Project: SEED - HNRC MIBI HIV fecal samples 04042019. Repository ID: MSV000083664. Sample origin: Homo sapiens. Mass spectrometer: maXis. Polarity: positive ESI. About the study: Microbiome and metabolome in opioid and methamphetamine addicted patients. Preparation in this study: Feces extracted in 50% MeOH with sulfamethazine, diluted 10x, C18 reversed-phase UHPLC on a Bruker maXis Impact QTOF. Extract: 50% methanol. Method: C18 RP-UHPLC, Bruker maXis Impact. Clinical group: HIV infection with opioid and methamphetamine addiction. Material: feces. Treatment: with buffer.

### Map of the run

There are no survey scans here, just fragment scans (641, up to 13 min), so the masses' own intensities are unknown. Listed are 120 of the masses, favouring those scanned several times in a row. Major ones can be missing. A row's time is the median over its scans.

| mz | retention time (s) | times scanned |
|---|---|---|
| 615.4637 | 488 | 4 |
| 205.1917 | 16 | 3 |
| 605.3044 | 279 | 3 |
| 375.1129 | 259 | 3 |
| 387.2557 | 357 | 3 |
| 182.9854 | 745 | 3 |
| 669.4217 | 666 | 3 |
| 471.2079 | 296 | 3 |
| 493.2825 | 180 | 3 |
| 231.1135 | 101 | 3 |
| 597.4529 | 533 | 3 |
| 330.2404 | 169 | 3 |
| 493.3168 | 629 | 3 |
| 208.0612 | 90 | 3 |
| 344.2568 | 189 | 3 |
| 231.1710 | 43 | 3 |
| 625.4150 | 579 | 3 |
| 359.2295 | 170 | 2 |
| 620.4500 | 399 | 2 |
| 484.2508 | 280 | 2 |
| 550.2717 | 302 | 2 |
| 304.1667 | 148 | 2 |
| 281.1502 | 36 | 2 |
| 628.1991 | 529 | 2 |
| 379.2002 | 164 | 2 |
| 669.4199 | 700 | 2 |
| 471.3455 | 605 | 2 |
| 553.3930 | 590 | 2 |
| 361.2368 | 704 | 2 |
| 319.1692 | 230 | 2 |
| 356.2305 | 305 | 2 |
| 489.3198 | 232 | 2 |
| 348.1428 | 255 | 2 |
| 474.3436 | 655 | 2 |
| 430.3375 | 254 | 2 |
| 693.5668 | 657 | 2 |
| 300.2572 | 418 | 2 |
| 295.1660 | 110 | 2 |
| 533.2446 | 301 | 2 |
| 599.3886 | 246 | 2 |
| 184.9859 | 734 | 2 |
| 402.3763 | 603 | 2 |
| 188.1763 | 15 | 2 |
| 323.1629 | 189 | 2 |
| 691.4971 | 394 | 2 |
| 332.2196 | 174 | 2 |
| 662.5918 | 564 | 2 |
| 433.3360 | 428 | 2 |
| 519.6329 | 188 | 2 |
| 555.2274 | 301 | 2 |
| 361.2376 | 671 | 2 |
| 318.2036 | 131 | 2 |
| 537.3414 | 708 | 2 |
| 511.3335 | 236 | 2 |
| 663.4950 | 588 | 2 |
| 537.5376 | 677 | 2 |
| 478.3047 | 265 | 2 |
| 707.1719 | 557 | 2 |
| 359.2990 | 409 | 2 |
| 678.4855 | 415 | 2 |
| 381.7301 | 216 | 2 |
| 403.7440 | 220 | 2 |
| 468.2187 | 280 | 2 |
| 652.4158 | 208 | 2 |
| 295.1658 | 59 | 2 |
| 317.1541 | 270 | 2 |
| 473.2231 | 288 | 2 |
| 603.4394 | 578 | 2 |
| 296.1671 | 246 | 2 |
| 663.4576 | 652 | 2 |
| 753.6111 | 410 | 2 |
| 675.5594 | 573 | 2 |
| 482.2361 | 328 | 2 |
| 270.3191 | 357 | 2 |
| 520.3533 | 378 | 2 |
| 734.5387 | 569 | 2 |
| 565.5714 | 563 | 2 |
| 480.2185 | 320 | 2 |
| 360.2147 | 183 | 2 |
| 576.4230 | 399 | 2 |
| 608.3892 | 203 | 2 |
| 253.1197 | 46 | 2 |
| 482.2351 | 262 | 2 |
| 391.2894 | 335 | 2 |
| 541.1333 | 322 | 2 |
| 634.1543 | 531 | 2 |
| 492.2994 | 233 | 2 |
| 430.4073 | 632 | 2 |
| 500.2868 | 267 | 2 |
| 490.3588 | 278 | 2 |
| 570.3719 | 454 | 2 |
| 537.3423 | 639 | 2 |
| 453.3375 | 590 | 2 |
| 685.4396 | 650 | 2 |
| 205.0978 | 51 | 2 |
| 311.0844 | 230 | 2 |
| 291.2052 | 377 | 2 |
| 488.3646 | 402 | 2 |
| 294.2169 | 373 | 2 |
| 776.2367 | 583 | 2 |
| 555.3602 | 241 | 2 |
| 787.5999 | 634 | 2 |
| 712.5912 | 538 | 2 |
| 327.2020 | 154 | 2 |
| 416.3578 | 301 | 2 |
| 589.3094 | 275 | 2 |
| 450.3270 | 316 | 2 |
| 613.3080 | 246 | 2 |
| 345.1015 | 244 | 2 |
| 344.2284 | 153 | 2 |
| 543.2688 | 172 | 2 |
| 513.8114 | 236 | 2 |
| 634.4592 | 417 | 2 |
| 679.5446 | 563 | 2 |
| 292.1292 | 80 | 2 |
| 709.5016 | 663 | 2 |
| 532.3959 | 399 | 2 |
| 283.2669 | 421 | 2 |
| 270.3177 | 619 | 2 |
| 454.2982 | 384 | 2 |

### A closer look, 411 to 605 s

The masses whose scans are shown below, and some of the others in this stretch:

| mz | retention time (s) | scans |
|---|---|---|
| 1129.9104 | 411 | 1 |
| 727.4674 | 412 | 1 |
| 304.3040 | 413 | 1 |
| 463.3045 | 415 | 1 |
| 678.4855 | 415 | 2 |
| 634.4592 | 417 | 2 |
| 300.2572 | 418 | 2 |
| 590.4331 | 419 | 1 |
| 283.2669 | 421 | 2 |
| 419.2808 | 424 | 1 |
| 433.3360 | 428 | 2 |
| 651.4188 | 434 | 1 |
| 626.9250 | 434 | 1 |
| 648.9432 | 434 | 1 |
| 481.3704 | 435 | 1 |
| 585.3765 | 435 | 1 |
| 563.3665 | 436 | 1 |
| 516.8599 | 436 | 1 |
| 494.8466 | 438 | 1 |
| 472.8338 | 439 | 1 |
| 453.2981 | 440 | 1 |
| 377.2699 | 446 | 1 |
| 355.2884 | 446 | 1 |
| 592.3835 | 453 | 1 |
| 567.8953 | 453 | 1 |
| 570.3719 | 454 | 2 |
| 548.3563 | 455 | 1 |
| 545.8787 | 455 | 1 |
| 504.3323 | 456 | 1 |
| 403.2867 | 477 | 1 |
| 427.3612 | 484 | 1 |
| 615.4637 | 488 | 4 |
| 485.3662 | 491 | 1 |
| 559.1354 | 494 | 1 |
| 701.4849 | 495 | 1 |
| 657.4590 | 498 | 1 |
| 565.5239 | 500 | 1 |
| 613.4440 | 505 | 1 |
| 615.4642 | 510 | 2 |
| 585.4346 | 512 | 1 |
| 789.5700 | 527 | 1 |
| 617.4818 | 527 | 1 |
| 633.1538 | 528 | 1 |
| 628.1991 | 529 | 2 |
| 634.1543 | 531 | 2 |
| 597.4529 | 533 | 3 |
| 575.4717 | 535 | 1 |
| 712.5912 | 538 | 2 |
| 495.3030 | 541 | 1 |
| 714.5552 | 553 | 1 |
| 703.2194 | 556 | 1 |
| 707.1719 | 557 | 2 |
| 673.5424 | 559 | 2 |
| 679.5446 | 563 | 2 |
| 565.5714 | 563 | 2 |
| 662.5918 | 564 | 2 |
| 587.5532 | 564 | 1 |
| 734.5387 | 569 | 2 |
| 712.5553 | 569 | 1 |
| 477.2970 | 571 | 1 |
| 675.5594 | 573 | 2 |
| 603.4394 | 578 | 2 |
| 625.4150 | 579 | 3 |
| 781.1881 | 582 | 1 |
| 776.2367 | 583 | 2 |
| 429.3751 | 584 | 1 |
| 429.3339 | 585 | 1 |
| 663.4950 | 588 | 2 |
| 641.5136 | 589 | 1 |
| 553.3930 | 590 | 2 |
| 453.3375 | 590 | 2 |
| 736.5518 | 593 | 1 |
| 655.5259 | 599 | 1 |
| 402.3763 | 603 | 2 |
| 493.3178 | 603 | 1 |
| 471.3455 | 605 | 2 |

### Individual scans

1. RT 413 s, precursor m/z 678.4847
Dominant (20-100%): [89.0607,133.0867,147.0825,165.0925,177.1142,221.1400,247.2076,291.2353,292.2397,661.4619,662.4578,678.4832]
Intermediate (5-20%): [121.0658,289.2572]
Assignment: Best ion formula, uncertain: C35H68NO11+. This scan alone may not settle the call.
Structure candidates for C35H64O11 [M+NH4]+, most likely first:
- CCCCCCCCCc1ccc(OCCOCCOCCOCCOCCOCCOCCOCCOCCOCCO)cc1: 0.17
- CCCCCCC(C)(C)c1ccc(OCCOCCOCCOCCOCCOCCOCCOCCOCCOCCO)cc1: 0.10
- none of these: 0.73
Peak assignments:
- 89.0607 C4H9O2+
- 121.0658 C8H9O+
- 133.0867 C6H13O3+
- 165.0925 C10H13O2+
- 177.1142 C8H17O4+
- 221.1400 C10H21O5+
- 247.2076 C17H27O+
- 291.2353 C19H31O2+
- 678.4832 precursor

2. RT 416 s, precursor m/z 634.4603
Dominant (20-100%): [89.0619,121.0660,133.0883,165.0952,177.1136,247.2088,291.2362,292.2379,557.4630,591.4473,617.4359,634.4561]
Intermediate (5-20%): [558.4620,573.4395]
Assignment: Mass differences fit NH3 to 617.4359.

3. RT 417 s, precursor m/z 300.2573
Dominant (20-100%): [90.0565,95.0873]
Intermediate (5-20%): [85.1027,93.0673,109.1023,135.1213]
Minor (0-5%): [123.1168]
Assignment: Low-mass fragments fit 95.0873 C7H11+, 90.0565 C3H8NO2+, 85.1027 C6H13+.

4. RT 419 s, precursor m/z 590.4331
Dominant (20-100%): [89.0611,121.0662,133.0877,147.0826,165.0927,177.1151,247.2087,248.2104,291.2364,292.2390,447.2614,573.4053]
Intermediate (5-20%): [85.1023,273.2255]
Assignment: Composition C31H60NO9+; not identified further.
Peak assignments:
- 85.1023 C6H13+
- 121.0662 C8H9O+
- 165.0927 C10H13O2+
- 247.2087 C17H27O+
- 447.2614 C22H39O9+
- 573.4053 C31H57O9+ loss of NH3

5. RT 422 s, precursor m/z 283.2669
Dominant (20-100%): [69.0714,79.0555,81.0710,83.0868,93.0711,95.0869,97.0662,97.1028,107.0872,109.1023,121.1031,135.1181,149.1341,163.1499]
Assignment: Low-mass fragments fit 97.1028 C7H13+, 97.0662 C6H9O+, 95.0869 C7H11+, 83.0868 C6H11+, 81.0710 C6H9+, 79.0555 C6H7+, 69.0714 C5H9+.

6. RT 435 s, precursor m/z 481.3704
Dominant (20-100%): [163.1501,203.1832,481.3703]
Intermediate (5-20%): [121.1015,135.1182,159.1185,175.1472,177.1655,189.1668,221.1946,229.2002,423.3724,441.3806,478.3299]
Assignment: Low-mass fragments fit 163.1501 C12H19+, 159.1185 C12H15+, 135.1182 C10H15+, 121.1015 C9H13+.

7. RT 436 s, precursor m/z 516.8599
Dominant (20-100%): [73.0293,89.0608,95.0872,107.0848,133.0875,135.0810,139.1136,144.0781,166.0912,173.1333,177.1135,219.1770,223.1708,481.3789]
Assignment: Low-mass fragments fit 173.1333 C13H17+, 139.1136 C9H15O+, 95.0872 C7H11+, 89.0608 C4H9O2+, 73.0293 C3H5O2+. Often a marker: 89.0608 (polyethylene glycol unit); isomers are possible.

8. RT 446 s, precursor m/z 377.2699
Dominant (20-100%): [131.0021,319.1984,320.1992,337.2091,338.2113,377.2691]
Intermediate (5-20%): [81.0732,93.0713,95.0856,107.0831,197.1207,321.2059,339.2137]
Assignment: Best ion formula, uncertain: C21H38NaO4+. Another ion of the same compound would help confirm this.

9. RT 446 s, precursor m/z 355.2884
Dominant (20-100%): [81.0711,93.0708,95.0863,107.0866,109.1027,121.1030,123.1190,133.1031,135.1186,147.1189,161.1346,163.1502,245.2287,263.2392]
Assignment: Low-mass fragments fit 163.1502 C12H19+, 135.1186 C10H15+, 121.1030 C9H13+, 109.1027 C8H13+, 107.0866 C8H11+, 95.0863 C7H11+, 93.0708 C7H9+, 81.0711 C6H9+.

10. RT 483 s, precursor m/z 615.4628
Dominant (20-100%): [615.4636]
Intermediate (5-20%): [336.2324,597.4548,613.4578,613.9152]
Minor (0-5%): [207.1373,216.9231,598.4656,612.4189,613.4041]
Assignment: Best ion formula, uncertain: C36H64NaO6+. This scan alone may not settle the call.

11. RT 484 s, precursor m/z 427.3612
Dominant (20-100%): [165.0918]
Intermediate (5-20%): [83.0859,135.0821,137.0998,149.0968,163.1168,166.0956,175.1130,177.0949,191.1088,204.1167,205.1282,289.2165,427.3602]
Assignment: Composition C29H47O2+; not identified further.
Structure candidates for C29H46O2 [M+H]+, most likely first:
- CC(C)=CCCC(C)=CCCC(C)CCCC1(C)CCc2c(C)c(O)c(C)c(C)c2O1: 0.48
- none of these: 0.52
Peak assignments:
- 83.0859 C6H11+
- 135.0821 C9H11O+
- 149.0968 C10H13O+
- 165.0918 C10H13O2+
- 175.1130 C12H15O+
- 191.1088 C12H15O2+
- 289.2165 C19H29O2+
- 427.3602 precursor

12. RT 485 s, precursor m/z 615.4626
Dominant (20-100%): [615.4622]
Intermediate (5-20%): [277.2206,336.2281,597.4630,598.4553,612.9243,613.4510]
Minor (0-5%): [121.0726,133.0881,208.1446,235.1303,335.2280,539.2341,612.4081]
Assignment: Best ion formula, uncertain: C36H64NaO6+. This scan alone may not settle the call.

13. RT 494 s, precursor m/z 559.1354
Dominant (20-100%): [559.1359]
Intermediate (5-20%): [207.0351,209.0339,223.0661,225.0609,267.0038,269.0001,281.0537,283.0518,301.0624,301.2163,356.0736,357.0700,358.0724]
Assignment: Reads as siloxane background ion. This scan alone may not settle the call.

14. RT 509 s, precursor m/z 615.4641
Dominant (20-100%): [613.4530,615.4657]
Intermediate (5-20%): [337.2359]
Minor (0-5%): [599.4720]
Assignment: Best ion formula, uncertain: C36H64NaO6+. This scan alone may not settle the call.

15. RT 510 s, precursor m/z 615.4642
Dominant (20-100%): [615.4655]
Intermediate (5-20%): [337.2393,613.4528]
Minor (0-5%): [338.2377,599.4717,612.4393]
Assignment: Best ion formula, uncertain: C36H64NaO6+. This scan alone may not settle the call.

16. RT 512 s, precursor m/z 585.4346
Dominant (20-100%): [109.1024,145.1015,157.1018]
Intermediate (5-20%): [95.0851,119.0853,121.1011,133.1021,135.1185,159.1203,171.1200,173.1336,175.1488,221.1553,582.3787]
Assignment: [M+H]+ of C40H56O3; a weak lead is Antheraxanthin, CC(C=CC=C(C)C=CC1=C(C)CC(O)CC1(C)C)=CC=CC=C(C)C=CC=C(C)C=CC12OC1(C)CC(O)CC2(C)C or something close to it.
Peak assignments:
- 95.0851 C7H11+
- 109.1024 C8H13+
- 119.0853 C9H11+
- 121.1011 C9H13+
- 133.1021 C10H13+
- 135.1185 C10H15+
- 145.1015 C11H13+
- 157.1018 C12H13+
- 173.1336 C13H17+
- 175.1488 C13H19+
- 221.1553 C14H21O2+

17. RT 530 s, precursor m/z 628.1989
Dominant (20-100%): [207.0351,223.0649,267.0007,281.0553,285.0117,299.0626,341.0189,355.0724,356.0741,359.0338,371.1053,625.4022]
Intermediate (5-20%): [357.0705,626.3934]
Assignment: Reads as siloxane background ion.

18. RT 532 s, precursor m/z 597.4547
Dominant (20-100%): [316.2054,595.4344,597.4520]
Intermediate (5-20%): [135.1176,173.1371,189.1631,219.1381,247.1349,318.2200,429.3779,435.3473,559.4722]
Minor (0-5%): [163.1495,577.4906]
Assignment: Low-mass fragments fit 163.1495 C12H19+, 135.1176 C10H15+.

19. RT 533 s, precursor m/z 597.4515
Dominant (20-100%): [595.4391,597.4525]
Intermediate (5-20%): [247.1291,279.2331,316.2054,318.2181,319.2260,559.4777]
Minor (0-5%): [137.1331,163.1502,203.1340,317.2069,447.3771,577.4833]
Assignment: Best ion formula, uncertain: C36H62NaO5+. Another ion of the same compound would help confirm this.
Peak assignments:
- 137.1331 C10H17+
- 163.1502 C12H19+
- 597.4525 precursor

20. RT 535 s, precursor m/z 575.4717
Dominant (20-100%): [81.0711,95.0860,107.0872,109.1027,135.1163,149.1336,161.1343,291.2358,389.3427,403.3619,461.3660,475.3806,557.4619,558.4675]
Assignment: Best ion formula, uncertain: C36H63O5+. This scan alone may not settle the call.
Peak assignments:
- 81.0711 C6H9+
- 95.0860 C7H11+
- 107.0872 C8H11+
- 109.1027 C8H13+
- 135.1163 C10H15+
- 149.1336 C11H17+
- 161.1343 C12H17+
- 389.3427 C26H45O2+
- 403.3619 C27H47O2+
- 461.3660 C29H49O4+
- 475.3806 C30H51O4+
- 557.4619 C36H61O4+ loss of H2O

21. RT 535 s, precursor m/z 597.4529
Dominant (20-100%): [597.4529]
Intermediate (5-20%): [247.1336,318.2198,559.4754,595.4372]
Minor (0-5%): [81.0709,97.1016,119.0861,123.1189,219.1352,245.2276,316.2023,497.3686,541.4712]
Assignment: Best ion formula, uncertain: C36H62NaO5+. Another ion of the same compound would help confirm this.
Peak assignments:
- 81.0709 C6H9+
- 97.1016 C7H13+
- 119.0861 C9H11+
- 219.1352 C12H20NaO2+
- 245.2276 C18H29+
- 597.4529 precursor

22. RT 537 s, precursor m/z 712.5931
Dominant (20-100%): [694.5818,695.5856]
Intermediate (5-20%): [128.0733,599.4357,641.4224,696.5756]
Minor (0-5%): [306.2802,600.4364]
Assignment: Mass differences fit H2O to 694.5818. Ranked ion formulas (unconfirmed): C45H78NO5+ 0.20.

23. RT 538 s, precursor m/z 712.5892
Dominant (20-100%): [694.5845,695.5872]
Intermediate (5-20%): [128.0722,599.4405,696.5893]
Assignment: Mass differences fit H2O to 694.5845. Low-mass fragments fit 128.0722 C6H10NO2+. Ranked ion formulas (unconfirmed): C45H78NO5+ 0.28.

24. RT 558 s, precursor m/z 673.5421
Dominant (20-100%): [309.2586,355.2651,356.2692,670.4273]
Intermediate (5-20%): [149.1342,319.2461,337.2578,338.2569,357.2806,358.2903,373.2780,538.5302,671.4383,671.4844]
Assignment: Composition C42H73O6+; not identified further. This scan alone may not settle the call.
Peak assignments:
- 149.1342 C11H17+
- 309.2586 C23H33+
- 319.2461 C24H31+
- 337.2578 C17H37O6+
- 355.2651 C24H35O2+
- 357.2806 C24H37O2+
- 373.2780 C24H37O3+

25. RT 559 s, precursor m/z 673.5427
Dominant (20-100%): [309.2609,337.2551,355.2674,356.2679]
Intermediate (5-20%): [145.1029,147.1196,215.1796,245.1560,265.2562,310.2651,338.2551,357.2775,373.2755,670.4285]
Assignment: Level 3: related to *OC1CCC2(C)C(C1)CC(O)C1C2CC(O)C2(C)C(C(C)CCC(=O)O)CCC12 with * = one 12:1 acyl chain, with +C6H12 (+84.0939 Da). Likely C42H72O6, observed as [M+H]+. The link is tentative.
Peak assignments:
- 145.1029 C11H13+
- 215.1796 C16H23+
- 245.1560 C16H21O2+
- 309.2609 C23H33+
- 337.2551 C24H33O+
- 355.2674 C24H35O2+
- 357.2775 C24H37O2+
- 373.2755 C24H37O3+

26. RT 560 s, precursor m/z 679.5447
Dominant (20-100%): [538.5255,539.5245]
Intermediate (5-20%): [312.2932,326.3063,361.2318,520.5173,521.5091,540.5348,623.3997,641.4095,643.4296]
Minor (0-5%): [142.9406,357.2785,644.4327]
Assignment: Tentatively the lipid PE-Cer 34:0;O3 (C36H75N2O7P, [M+H]+).
Peak assignments:
- 312.2932 C19H38NO2+
- 326.3063 C20H40NO2+
- 521.5091 C33H65N2O2+
- 540.5348 C34H70NO3+

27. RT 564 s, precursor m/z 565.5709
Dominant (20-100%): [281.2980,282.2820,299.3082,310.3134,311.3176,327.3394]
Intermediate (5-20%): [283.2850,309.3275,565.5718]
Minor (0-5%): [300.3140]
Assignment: Likely N-[2-(hexadecanoylamino)ethyl]octadecanamide, CCCCCCCCCCCCCCCCCC(=O)NCCNC(=O)CCCCCCCCCCCCCCC or a close isomer (C36H72N2O2, [M+H]+). Likely class: Fatty Acyls.
Peak assignments:
- 281.2980 C18H37N2+
- 282.2820 C18H36NO+
- 299.3082 C18H39N2O+
- 309.3275 C20H41N2+
- 310.3134 C20H40NO+
- 327.3394 C20H43N2O+
- 565.5718 precursor

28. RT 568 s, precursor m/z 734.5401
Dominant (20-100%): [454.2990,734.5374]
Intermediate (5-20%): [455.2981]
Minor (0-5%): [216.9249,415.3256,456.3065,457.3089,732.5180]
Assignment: [M+Na]+ of C44H73NO6; a weak lead is CCCCCC=CCC=CCCCCCCCC(=O)OC1CCC2(C)C(CCC3C2CC(O)C2(C)C(C(C)CCC(=O)NCC(=O)O)CCC32)C1 or something close to it. Likely class: Steroids and steroid derivatives.
Peak assignments:
- 415.3256 C27H43O3+
- 454.2990 C28H40NO4+
- 457.3089 C30H42NaO2+
- 734.5374 precursor

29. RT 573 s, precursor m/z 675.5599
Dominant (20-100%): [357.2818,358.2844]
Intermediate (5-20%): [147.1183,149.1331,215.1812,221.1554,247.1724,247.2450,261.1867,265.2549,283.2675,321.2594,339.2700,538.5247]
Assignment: C42H75O6+; most likely C42H74O6 as [M+H]+. No structure assigned. Likely class: Steroids and steroid derivatives.
Structure candidates for C42H74O6 [M+H]+, most likely first:
- CCCCCCC(O)CCCCCCCCCCC(=O)OC1CCC2(C)C(CCC3C2CC(O)C2(C)C(C(C)CCC(=O)O)CCC32)C1 (in silico): 0.08
- CCCCCCC(O)CCCCCCCCCCC(=O)OC1CCC2(C)C(C1)CC(O)C1C2CCC2(C)C(C(C)CCC(=O)O)CCC12 (in silico): 0.06
- none of these: 0.86
Peak assignments:
- 147.1183 C11H15+
- 149.1331 C11H17+
- 215.1812 C16H23+
- 221.1554 C14H21O2+
- 247.1724 C16H23O2+
- 247.2450 C18H31+
- 261.1867 C17H25O2+
- 265.2549 C18H33O+
- 321.2594 C24H33+
- 339.2700 C24H35O+
- 357.2818 C24H37O2+

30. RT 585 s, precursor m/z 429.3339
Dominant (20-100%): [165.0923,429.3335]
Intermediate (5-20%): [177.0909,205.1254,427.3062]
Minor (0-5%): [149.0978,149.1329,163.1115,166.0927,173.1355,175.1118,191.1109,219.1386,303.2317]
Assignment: Low-mass fragments fit 149.1329 C11H17+, 149.0978 C10H13O+.

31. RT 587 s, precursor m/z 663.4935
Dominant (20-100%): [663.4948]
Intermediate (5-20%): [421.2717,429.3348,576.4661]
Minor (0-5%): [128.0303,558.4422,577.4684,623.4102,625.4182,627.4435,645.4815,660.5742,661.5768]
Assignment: [M+Na]+ of C36H68N2O7; a weak lead is Topostin D (D640), CCCCCCCCCCCCCC(CC(=O)NCC(=O)NC(CO)C(=O)O)OC(=O)CCCCCCCCCCCC(C)C or something close to it. Likely class: Carboxylic acids and derivatives. This scan alone may not settle the call.
Peak assignments:
- 421.2717 C21H38N2NaO5+
- 645.4815 C36H66N2NaO6+ loss of H2O
- 663.4948 precursor

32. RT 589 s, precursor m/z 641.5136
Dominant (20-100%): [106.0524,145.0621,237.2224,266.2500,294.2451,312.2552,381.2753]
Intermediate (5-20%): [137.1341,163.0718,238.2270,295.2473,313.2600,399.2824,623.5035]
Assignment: Comes out with scan 31, and the two masses fit one molecule, C36H68N2O7, as [M+Na]+ there and [M+H]+ here. The ion is then C36H69N2O7+.
Structure candidates for C36H68N2O7 [M+H]+, most likely first:
- Topostin D (D640), CCCCCCCCCCCCCC(CC(=O)NCC(=O)NC(CO)C(=O)O)OC(=O)CCCCCCCCCCCC(C)C: 0.15
- CC(C)CCCCCCCCCCCC(=O)OC(CCCCCCCCCCC(C)C)CC(=O)NCC(=O)NC(CO)C(=O)O: 0.14
- NAGlySer 15:0/16:0, CCCCCCCCCCCCCCC(=O)OC(CCCCCCCC)CCCCCCC(=O)NCC(=O)NC(CO)C(=O)O: 0.09
- none of these: 0.62
Peak assignments:
- 137.1341 C10H17+
- 145.0621 C5H9N2O3+
- 163.0718 C5H11N2O4+
- 237.2224 C16H29O+
- 266.2500 C17H32NO+
- 294.2451 C18H32NO2+
- 312.2552 C18H34NO3+
- 381.2753 C21H37N2O4+
- 623.5035 C36H67N2O6+ loss of H2O

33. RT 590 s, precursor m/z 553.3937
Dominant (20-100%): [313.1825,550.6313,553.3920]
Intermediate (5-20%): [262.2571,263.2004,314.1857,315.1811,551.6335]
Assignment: Best ion formula, uncertain: C30H58NaO5S+.
Structure candidates for C30H58O5S [M+Na]+, most likely first:
- Didodecyl 3,3'-sulphinylbispropionate, CCCCCCCCCCCCOC(=O)CC[S+]([O-])CCC(=O)OCCCCCCCCCCCC: 0.37
- none of these: 0.63

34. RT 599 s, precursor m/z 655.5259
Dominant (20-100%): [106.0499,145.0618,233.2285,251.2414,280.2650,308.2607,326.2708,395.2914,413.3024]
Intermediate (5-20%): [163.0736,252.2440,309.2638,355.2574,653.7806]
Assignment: C37H71N2O7+; most likely C37H70N2O7 as [M+H]+. No structure assigned.
Structure candidates for C37H70N2O7 [M+H]+, most likely first:
- CC(C)CCCCCCCCCCCC(=O)OC(CCCCCCCCCCCC(C)C)CC(=O)NCC(=O)NC(CO)C(=O)O: 0.49
- NAGlySer 15:0/17:0, CCCCCCCCCCCCCCC(=O)OC(CCCCCCCC)CCCCCCCC(=O)NCC(=O)NC(CO)C(=O)O: 0.05
- none of these: 0.46
Peak assignments:
- 106.0499 C3H8NO3+
- 145.0618 C5H9N2O3+
- 233.2285 C17H29+
- 280.2650 C18H34NO+
- 308.2607 C19H34NO2+
- 326.2708 C19H36NO3+
- 395.2914 C22H39N2O4+
- 413.3024 C22H41N2O5+

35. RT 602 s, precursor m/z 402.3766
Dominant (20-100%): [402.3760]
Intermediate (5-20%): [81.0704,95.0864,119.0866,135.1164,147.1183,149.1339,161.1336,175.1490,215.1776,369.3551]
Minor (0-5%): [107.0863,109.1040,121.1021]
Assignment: Composition C27H48NO+; not identified further. Likely class: Steroids and steroid derivatives.
Peak assignments:
- 81.0704 C6H9+
- 95.0864 C7H11+
- 107.0863 C8H11+
- 119.0866 C9H11+
- 121.1021 C9H13+
- 135.1164 C10H15+
- 147.1183 C11H15+
- 149.1339 C11H17+
- 161.1336 C12H17+
- 175.1490 C13H19+
- 402.3760 precursor

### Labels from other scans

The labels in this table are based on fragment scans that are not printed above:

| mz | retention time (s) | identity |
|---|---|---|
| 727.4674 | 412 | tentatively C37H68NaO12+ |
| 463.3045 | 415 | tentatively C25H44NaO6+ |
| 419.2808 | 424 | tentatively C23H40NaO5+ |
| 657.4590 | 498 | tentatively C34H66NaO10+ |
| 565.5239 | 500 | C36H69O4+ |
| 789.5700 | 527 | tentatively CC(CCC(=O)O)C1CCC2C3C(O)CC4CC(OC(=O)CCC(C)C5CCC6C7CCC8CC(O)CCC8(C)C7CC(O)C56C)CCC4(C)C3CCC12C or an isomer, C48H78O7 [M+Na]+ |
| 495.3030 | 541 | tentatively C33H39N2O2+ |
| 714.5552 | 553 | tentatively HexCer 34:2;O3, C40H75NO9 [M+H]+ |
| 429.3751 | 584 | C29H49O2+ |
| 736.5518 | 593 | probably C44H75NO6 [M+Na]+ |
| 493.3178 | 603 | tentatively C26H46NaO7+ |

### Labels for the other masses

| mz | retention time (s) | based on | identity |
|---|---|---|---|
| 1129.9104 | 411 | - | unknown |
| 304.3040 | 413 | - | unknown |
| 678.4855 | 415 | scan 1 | tentatively C35H68NO11+ |
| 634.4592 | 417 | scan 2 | unknown |
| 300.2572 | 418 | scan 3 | unknown |
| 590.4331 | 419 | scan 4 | C31H60NO9+ |
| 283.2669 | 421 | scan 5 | unknown |
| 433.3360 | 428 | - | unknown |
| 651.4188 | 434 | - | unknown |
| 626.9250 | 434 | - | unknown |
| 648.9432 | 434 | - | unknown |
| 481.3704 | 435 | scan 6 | unknown |
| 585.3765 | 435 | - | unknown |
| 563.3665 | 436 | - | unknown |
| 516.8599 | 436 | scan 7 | unknown |
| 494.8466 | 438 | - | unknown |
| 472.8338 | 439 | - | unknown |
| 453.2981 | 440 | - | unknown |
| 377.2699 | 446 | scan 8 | tentatively C21H38NaO4+ |
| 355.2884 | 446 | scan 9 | unknown |
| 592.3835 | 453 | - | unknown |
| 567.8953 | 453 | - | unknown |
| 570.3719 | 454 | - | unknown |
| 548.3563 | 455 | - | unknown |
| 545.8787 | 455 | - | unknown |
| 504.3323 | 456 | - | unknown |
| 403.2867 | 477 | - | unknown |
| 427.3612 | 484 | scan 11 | C29H47O2+ |
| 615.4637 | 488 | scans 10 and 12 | tentatively C36H64NaO6+ |
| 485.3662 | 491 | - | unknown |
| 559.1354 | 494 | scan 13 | probably a siloxane background ion |
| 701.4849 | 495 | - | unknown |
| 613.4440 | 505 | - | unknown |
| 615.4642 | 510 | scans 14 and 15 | tentatively C36H64NaO6+ |
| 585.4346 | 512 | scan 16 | tentatively Antheraxanthin or an isomer, C40H56O3 [M+H]+ |
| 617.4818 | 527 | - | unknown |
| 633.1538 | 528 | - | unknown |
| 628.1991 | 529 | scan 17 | probably a siloxane background ion |
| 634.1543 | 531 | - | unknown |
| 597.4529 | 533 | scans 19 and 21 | tentatively C36H62NaO5+ |
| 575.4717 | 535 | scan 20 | tentatively C36H63O5+ |
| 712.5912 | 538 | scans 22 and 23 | unknown |
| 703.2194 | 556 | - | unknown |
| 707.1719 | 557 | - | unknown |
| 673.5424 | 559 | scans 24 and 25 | probably C42H72O6 [M+H]+ |
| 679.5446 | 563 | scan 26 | tentatively PE-Cer 34:0;O3, C36H75N2O7P [M+H]+ |
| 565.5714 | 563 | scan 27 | likely N-[2-(hexadecanoylamino)ethyl]octadecanamide or an isomer, C36H72N2O2 [M+H]+, usually a lab contaminant |
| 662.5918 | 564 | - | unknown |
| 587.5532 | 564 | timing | probably [M+Na]+ of the molecule that gives 565.5714 (likely N-[2-(hexadecanoylamino)ethyl]octadecanamide or an isomer), usually a lab contaminant |
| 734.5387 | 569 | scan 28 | tentatively CCCCCC=CCC=CCCCCCCCC(=O)OC1CCC2(C)C(CCC3C2CC(O)C2(C)C(C(C)CCC(=O)NCC(=O)O)CCC32)C1 or an isomer, C44H73NO6 [M+Na]+ |
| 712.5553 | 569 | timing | probably [M+H]+ of the molecule that gives 734.5387 (C44H73NO6) |
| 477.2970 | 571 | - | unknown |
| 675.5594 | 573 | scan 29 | probably C42H74O6 [M+H]+ |
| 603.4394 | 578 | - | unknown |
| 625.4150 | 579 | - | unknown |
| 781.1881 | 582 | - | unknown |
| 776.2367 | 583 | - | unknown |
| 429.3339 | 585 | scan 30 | unknown |
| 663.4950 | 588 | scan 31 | tentatively Topostin D (D640) or an isomer, C36H68N2O7 [M+Na]+ |
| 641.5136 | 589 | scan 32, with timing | probably [M+H]+ of the molecule that gives 663.4950 (tentatively Topostin D (D640) or an isomer) |
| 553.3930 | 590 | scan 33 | tentatively C30H58NaO5S+ |
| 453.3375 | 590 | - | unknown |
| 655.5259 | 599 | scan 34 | probably C37H70N2O7 [M+H]+ |
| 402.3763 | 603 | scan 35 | C27H48NO+ |
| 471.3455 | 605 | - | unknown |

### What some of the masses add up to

- At 563 s, 2 masses probably come from one molecule, likely N-[2-(hexadecanoylamino)ethyl]octadecanamide or an isomer (C36H72N2O2), usually a lab contaminant: 565.5714 [M+H]+ and 587.5532 [M+Na]+.
- At 569 s, 2 masses probably come from one molecule, tentatively CCCCCC=CCC=CCCCCCCCC(=O)OC1CCC2(C)C(CCC3C2CC(O)C2(C)C(C(C)CCC(=O)NCC(=O)O)CCC32)C1 or an isomer (C44H73NO6): 734.5387 [M+Na]+ and 712.5553 [M+H]+.
- At 588 s, 2 masses probably come from one molecule, tentatively Topostin D (D640) or an isomer (C36H68N2O7): 663.4950 [M+Na]+ and 641.5136 [M+H]+.